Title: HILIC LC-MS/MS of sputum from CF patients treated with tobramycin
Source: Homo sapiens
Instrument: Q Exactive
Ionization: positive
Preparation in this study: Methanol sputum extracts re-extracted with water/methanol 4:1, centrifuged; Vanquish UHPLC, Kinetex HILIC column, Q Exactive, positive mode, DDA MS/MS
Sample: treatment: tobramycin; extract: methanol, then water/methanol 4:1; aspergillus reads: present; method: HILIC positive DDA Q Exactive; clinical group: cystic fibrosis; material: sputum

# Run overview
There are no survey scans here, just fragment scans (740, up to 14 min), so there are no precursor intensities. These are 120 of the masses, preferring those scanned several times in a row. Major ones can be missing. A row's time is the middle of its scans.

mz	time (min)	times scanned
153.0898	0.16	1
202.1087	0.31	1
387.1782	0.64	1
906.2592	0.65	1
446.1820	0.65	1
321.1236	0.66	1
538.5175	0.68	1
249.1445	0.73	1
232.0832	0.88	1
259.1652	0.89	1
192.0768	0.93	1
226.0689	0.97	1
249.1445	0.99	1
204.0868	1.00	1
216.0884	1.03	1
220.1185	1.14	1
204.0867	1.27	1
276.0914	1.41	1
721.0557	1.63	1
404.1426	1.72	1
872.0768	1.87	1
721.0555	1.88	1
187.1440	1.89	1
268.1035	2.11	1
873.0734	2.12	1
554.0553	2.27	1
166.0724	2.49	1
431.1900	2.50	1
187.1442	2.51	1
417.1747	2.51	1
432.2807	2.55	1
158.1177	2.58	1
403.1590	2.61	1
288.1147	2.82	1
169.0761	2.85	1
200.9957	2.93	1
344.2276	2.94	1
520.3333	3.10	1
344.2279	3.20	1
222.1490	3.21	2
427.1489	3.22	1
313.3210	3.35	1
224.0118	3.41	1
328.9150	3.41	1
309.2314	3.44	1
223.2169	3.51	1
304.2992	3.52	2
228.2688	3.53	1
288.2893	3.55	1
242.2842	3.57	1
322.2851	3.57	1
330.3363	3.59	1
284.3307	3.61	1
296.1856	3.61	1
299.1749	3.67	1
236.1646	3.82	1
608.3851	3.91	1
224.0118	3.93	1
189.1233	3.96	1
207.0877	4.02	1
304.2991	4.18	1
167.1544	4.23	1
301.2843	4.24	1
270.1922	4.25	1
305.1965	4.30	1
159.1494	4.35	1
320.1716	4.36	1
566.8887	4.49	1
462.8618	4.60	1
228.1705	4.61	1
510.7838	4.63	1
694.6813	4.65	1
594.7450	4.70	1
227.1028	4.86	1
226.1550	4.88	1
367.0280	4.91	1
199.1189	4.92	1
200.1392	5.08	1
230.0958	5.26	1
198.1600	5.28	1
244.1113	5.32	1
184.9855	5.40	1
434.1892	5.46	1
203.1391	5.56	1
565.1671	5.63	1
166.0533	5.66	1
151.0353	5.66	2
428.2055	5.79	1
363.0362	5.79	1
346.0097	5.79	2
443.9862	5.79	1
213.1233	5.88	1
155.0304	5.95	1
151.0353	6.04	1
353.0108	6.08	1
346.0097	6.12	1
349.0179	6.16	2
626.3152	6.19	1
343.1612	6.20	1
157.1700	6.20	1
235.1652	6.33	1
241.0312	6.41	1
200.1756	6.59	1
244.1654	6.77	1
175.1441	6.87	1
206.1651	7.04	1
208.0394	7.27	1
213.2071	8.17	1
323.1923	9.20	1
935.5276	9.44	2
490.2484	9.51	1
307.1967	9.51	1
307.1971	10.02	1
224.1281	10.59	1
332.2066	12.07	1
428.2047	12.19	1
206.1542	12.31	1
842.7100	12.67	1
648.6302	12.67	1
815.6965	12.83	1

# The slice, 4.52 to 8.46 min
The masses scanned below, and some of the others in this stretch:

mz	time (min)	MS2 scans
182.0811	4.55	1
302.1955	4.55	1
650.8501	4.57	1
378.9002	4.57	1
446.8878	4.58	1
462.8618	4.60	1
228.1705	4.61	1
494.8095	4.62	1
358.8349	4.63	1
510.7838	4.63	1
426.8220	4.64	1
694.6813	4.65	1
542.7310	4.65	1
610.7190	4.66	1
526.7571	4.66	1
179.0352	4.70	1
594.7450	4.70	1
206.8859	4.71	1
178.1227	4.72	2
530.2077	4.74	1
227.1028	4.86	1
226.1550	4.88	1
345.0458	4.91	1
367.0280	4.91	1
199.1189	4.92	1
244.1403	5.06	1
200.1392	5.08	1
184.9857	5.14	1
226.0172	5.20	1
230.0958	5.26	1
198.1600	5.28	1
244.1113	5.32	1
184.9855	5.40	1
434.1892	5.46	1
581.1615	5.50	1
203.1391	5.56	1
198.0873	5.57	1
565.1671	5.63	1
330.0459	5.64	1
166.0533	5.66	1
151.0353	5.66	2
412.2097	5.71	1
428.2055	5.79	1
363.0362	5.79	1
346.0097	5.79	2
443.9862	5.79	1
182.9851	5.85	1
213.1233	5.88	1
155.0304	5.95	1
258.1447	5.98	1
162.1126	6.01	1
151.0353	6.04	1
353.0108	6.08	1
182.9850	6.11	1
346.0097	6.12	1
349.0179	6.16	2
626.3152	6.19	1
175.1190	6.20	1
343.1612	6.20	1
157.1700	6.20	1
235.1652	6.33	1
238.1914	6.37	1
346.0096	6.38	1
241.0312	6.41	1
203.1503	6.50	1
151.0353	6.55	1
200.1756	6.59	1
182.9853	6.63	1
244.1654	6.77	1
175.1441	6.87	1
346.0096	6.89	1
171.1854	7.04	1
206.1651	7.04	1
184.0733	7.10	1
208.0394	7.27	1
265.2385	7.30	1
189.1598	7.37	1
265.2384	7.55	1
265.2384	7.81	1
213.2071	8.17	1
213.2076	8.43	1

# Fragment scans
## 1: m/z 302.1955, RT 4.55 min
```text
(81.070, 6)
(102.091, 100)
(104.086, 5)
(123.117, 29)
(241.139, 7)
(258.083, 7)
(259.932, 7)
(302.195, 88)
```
[M+H]+ of C15H27NO5; best candidate, uncertain: CC1(C)CC(OC(=O)CCC(=O)O)CC(C)(C)N1CCO.
Candidates for C15H27NO5 [M+H]+, with the chance of each: CC1(C)CC(OC(=O)CCC(=O)O)CC(C)(C)N1CCO (0.63) | CC1(C)CC(O)CC(C)(C)N1CCOC(=O)CCC(=O)O (0.05) | CCON1C(C)(C)CC(OC(=O)CCC(=O)O)CC1(C)C (0.04) | CC(O)N1C(C)(C)CC(OC(=O)CCC(=O)O)CC1(C)C (0.03) | none of these (0.25)

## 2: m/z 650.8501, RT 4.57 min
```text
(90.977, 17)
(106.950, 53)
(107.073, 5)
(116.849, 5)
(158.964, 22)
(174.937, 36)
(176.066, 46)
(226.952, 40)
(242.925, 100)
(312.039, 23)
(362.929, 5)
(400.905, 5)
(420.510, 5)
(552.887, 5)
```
Likely inorganic or metal-containing ion.

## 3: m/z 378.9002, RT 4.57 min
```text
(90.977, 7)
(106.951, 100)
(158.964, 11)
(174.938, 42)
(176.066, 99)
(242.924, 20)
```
Reads as salt cluster ion (C5H5O10Na5K+).

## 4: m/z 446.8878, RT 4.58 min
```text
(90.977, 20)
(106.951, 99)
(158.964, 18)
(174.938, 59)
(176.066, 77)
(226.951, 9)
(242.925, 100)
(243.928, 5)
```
Likely inorganic or metal-containing ion.

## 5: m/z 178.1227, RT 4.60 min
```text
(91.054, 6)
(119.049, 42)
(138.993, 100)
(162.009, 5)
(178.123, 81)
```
Best ion formula, uncertain: C11H16NO+.

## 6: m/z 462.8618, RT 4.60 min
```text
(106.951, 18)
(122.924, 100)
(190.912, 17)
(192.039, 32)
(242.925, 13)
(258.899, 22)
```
Likely inorganic or metal-containing ion.

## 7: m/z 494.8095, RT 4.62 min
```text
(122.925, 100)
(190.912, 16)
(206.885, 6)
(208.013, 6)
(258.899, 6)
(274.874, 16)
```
Likely inorganic or metal-containing ion.

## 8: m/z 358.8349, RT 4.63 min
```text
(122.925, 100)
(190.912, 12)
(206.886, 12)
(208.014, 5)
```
Likely inorganic or metal-containing ion.

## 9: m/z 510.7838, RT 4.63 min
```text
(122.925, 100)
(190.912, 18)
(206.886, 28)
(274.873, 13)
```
Likely inorganic or metal-containing ion.

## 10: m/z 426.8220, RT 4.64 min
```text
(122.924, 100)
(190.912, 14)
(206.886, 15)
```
Likely inorganic or metal-containing ion.

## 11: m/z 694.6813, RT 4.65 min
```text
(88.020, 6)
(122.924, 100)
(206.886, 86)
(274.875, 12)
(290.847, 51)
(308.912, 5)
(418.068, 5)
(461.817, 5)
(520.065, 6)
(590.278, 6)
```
Likely inorganic or metal-containing ion.

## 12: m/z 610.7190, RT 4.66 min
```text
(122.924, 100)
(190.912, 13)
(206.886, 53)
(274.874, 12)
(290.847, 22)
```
Likely inorganic or metal-containing ion.

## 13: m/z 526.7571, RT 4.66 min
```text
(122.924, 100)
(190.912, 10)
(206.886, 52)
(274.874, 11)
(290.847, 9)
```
Likely inorganic or metal-containing ion.

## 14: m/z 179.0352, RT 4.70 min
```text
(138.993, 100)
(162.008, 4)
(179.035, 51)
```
Reads as iron adduct ion (FeC3H13N3O2+).

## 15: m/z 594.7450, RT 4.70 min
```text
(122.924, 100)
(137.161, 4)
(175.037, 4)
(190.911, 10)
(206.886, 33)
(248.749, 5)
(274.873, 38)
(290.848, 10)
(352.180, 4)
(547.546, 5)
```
Likely inorganic or metal-containing ion.

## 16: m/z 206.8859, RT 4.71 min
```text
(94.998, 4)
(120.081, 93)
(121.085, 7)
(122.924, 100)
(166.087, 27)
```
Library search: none. Formula: undetermined.

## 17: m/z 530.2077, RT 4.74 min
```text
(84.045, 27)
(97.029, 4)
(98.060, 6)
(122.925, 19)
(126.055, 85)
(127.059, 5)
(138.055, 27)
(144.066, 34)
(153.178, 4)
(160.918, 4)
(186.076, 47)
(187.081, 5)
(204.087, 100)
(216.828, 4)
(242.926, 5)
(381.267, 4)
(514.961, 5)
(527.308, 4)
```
Likely formula C20H35NO15 ([M+H]+, ion C20H36NO15+). Class: Organooxygen compounds.
Candidates for C20H35NO15 [M+H]+, with the chance of each: Glycan A-Trisaccharide, CC(=O)NC1C(OC2C(O)C(CO)OC(O)C2OC2OC(C)C(O)C(O)C2O)OC(CO)C(O)C1O (0.21) | globo-H, CC(=O)NC1C(O)OC(CO)C(O)C1OC1OC(CO)C(O)C(O)C1OC1OC(C)C(O)C(O)C1O (0.10) | Glycan Le-X Trisaccharide, CC(=O)NC1C(O)OC(CO)C(OC2OC(CO)C(O)C(O)C2O)C1OC1OC(C)C(O)C(O)C1O (0.05) | Glycan Le-A Trisaccharide, CC(=O)NC1C(O)OC(CO)C(OC2OC(C)C(O)C(O)C2O)C1OC1OC(CO)C(O)C(O)C1O (0.04) | none of these (0.60)

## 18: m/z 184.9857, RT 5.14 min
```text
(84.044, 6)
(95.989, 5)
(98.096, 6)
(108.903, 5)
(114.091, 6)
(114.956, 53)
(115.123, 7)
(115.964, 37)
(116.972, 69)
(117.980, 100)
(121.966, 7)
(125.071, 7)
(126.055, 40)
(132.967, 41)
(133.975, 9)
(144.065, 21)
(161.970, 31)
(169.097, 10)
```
Likely inorganic or metal-containing ion.

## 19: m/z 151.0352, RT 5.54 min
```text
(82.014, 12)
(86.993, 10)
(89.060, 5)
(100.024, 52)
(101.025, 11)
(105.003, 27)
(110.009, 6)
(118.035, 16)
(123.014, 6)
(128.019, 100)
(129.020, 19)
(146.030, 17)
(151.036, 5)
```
Reads as magnesium adduct ion (MgC5H7N2O2+).

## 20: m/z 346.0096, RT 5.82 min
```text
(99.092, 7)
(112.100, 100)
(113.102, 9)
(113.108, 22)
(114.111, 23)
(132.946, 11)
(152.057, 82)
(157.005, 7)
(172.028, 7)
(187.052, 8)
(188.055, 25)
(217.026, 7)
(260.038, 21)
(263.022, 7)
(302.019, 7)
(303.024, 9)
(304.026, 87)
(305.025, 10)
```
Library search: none. Formula: undetermined. Fragments with one fitting formula: 113.108 C6H13N2+, 99.092 C5H11N2+.

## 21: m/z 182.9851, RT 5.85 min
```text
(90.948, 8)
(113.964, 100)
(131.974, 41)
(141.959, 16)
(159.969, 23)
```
Likely inorganic or metal-containing ion.

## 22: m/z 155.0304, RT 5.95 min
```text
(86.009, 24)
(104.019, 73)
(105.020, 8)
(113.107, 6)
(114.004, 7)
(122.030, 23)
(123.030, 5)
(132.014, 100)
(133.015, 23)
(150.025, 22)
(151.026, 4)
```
Reads as magnesium adduct ion (MgC4H7N2O3+).

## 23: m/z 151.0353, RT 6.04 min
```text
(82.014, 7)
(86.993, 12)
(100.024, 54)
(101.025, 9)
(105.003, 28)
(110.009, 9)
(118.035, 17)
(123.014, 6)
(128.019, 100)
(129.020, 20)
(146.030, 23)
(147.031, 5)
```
Reads as magnesium adduct ion (MgC5H7N2O2+).

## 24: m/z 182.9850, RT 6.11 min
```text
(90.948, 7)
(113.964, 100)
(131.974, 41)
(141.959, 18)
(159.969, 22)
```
Likely inorganic or metal-containing ion.

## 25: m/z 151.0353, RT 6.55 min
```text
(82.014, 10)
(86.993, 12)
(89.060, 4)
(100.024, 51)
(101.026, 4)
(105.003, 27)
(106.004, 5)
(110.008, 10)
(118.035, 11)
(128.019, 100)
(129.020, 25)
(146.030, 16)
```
Reads as magnesium adduct ion (MgC5H7N2O2+).

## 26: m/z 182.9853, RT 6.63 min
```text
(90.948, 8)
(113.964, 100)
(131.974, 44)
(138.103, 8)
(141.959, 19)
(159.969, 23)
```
Likely inorganic or metal-containing ion.

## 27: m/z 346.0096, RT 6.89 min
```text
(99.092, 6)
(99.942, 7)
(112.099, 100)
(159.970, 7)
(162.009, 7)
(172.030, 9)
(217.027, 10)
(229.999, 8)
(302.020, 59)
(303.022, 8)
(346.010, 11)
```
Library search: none. Formula: undetermined. Neutral losses: CO2 to 302.020. Fragments with one fitting formula: 99.092 C5H11N2+.

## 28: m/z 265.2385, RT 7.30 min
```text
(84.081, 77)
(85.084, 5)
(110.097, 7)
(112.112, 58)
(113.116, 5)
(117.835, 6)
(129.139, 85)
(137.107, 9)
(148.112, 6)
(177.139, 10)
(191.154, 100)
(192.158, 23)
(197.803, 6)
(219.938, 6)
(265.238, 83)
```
Likely formula C15H28N4 ([M+H]+, ion C15H29N4+).
Candidates for C15H28N4 [M+H]+, with the chance of each: NCCCNCCCCNCCCc1cccnc1 (in silico) (0.17) | none of these (0.83)

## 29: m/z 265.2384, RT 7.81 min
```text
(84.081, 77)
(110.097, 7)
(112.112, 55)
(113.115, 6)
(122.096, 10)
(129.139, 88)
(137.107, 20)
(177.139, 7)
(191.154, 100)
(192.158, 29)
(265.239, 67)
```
Likely formula C15H28N4 ([M+H]+, ion C15H29N4+).
Candidates for C15H28N4 [M+H]+, with the chance of each: NCCCNCCCCNCCCc1cccnc1 (in silico) (0.17) | none of these (0.83)

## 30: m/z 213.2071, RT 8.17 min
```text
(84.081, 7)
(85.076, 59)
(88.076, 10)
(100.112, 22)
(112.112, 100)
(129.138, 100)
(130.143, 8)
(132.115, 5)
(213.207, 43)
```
Likely formula C11H24N4 ([M+H]+, ion C11H25N4+).

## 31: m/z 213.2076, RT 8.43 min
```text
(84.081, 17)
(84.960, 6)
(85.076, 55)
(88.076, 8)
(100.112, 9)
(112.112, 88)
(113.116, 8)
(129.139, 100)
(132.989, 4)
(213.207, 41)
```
Likely formula C11H24N4 ([M+H]+, ion C11H25N4+).

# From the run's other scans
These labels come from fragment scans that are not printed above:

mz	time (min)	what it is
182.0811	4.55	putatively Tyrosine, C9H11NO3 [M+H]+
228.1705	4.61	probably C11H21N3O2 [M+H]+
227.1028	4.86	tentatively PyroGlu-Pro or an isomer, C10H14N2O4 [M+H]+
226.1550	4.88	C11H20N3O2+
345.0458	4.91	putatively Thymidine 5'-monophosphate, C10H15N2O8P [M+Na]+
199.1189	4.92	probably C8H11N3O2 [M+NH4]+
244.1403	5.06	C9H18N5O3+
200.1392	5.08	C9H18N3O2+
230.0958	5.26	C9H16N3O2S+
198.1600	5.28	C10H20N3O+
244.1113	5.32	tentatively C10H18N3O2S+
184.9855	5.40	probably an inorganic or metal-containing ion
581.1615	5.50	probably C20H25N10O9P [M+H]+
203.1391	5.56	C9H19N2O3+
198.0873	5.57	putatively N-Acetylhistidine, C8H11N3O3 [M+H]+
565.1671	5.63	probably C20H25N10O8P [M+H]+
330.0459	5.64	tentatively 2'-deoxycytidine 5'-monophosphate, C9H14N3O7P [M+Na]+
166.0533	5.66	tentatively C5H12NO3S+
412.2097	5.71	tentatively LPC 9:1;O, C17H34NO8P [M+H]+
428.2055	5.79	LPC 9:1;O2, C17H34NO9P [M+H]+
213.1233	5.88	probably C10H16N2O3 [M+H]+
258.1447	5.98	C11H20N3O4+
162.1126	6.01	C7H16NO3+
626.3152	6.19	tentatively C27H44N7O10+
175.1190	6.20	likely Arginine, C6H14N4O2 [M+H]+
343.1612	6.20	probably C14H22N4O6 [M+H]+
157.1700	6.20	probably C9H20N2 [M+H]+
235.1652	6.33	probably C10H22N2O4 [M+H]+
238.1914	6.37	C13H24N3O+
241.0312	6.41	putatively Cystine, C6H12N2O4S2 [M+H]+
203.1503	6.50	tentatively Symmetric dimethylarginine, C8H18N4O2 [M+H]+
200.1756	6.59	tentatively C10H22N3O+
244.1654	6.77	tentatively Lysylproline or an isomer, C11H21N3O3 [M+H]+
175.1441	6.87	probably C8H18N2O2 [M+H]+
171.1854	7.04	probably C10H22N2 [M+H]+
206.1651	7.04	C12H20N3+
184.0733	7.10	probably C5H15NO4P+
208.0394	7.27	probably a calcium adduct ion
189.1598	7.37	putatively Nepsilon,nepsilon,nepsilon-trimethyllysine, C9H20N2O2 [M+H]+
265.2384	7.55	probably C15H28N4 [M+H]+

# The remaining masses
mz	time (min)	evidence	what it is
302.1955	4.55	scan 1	tentatively CC1(C)CC(OC(=O)CCC(=O)O)CC(C)(C)N1CCO, C15H27NO5 [M+H]+, usually a lab contaminant
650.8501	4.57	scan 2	probably an inorganic or metal-containing ion
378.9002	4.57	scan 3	probably a salt cluster ion
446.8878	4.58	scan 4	probably an inorganic or metal-containing ion
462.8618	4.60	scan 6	probably an inorganic or metal-containing ion
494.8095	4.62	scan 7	probably an inorganic or metal-containing ion
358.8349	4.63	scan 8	probably an inorganic or metal-containing ion
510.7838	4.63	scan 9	probably an inorganic or metal-containing ion
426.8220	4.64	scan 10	probably an inorganic or metal-containing ion
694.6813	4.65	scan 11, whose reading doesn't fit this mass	unlabelled
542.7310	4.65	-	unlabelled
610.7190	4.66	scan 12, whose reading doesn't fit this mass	unlabelled
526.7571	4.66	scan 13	probably an inorganic or metal-containing ion
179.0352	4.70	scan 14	probably an iron adduct ion
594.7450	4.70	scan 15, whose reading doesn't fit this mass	unlabelled
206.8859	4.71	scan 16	unlabelled
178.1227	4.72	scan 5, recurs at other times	tentatively C11H16NO+ (perhaps background, or a peak's tail)
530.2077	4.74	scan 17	probably C20H35NO15 [M+H]+
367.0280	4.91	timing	probably [M+2Na-H]+ of the molecule that gives 345.0458 (putatively Thymidine 5'-monophosphate)
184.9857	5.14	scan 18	probably an inorganic or metal-containing ion
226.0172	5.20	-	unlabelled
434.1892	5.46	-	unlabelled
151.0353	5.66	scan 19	probably a magnesium adduct ion
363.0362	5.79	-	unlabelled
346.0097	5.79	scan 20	unlabelled
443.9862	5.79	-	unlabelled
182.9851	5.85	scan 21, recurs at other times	probably an inorganic or metal-containing ion (perhaps background, or a peak's tail)
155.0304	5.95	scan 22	probably a magnesium adduct ion
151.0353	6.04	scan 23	probably a magnesium adduct ion
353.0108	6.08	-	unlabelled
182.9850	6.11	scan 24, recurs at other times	probably an inorganic or metal-containing ion (perhaps background, or a peak's tail)
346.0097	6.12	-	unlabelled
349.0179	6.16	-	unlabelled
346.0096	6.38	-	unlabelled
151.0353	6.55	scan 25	probably a magnesium adduct ion
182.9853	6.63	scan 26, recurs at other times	probably an inorganic or metal-containing ion (perhaps background, or a peak's tail)
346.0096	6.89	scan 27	unlabelled
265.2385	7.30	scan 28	probably C15H28N4 [M+H]+
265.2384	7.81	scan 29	probably C15H28N4 [M+H]+
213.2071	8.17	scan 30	probably C11H24N4 [M+H]+
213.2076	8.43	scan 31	probably C11H24N4 [M+H]+

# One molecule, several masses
- At 4.91 min, 2 masses probably come from one molecule, putatively Thymidine 5'-monophosphate (C10H15N2O8P): 345.0458 [M+Na]+ and 367.0280 [M+2Na-H]+.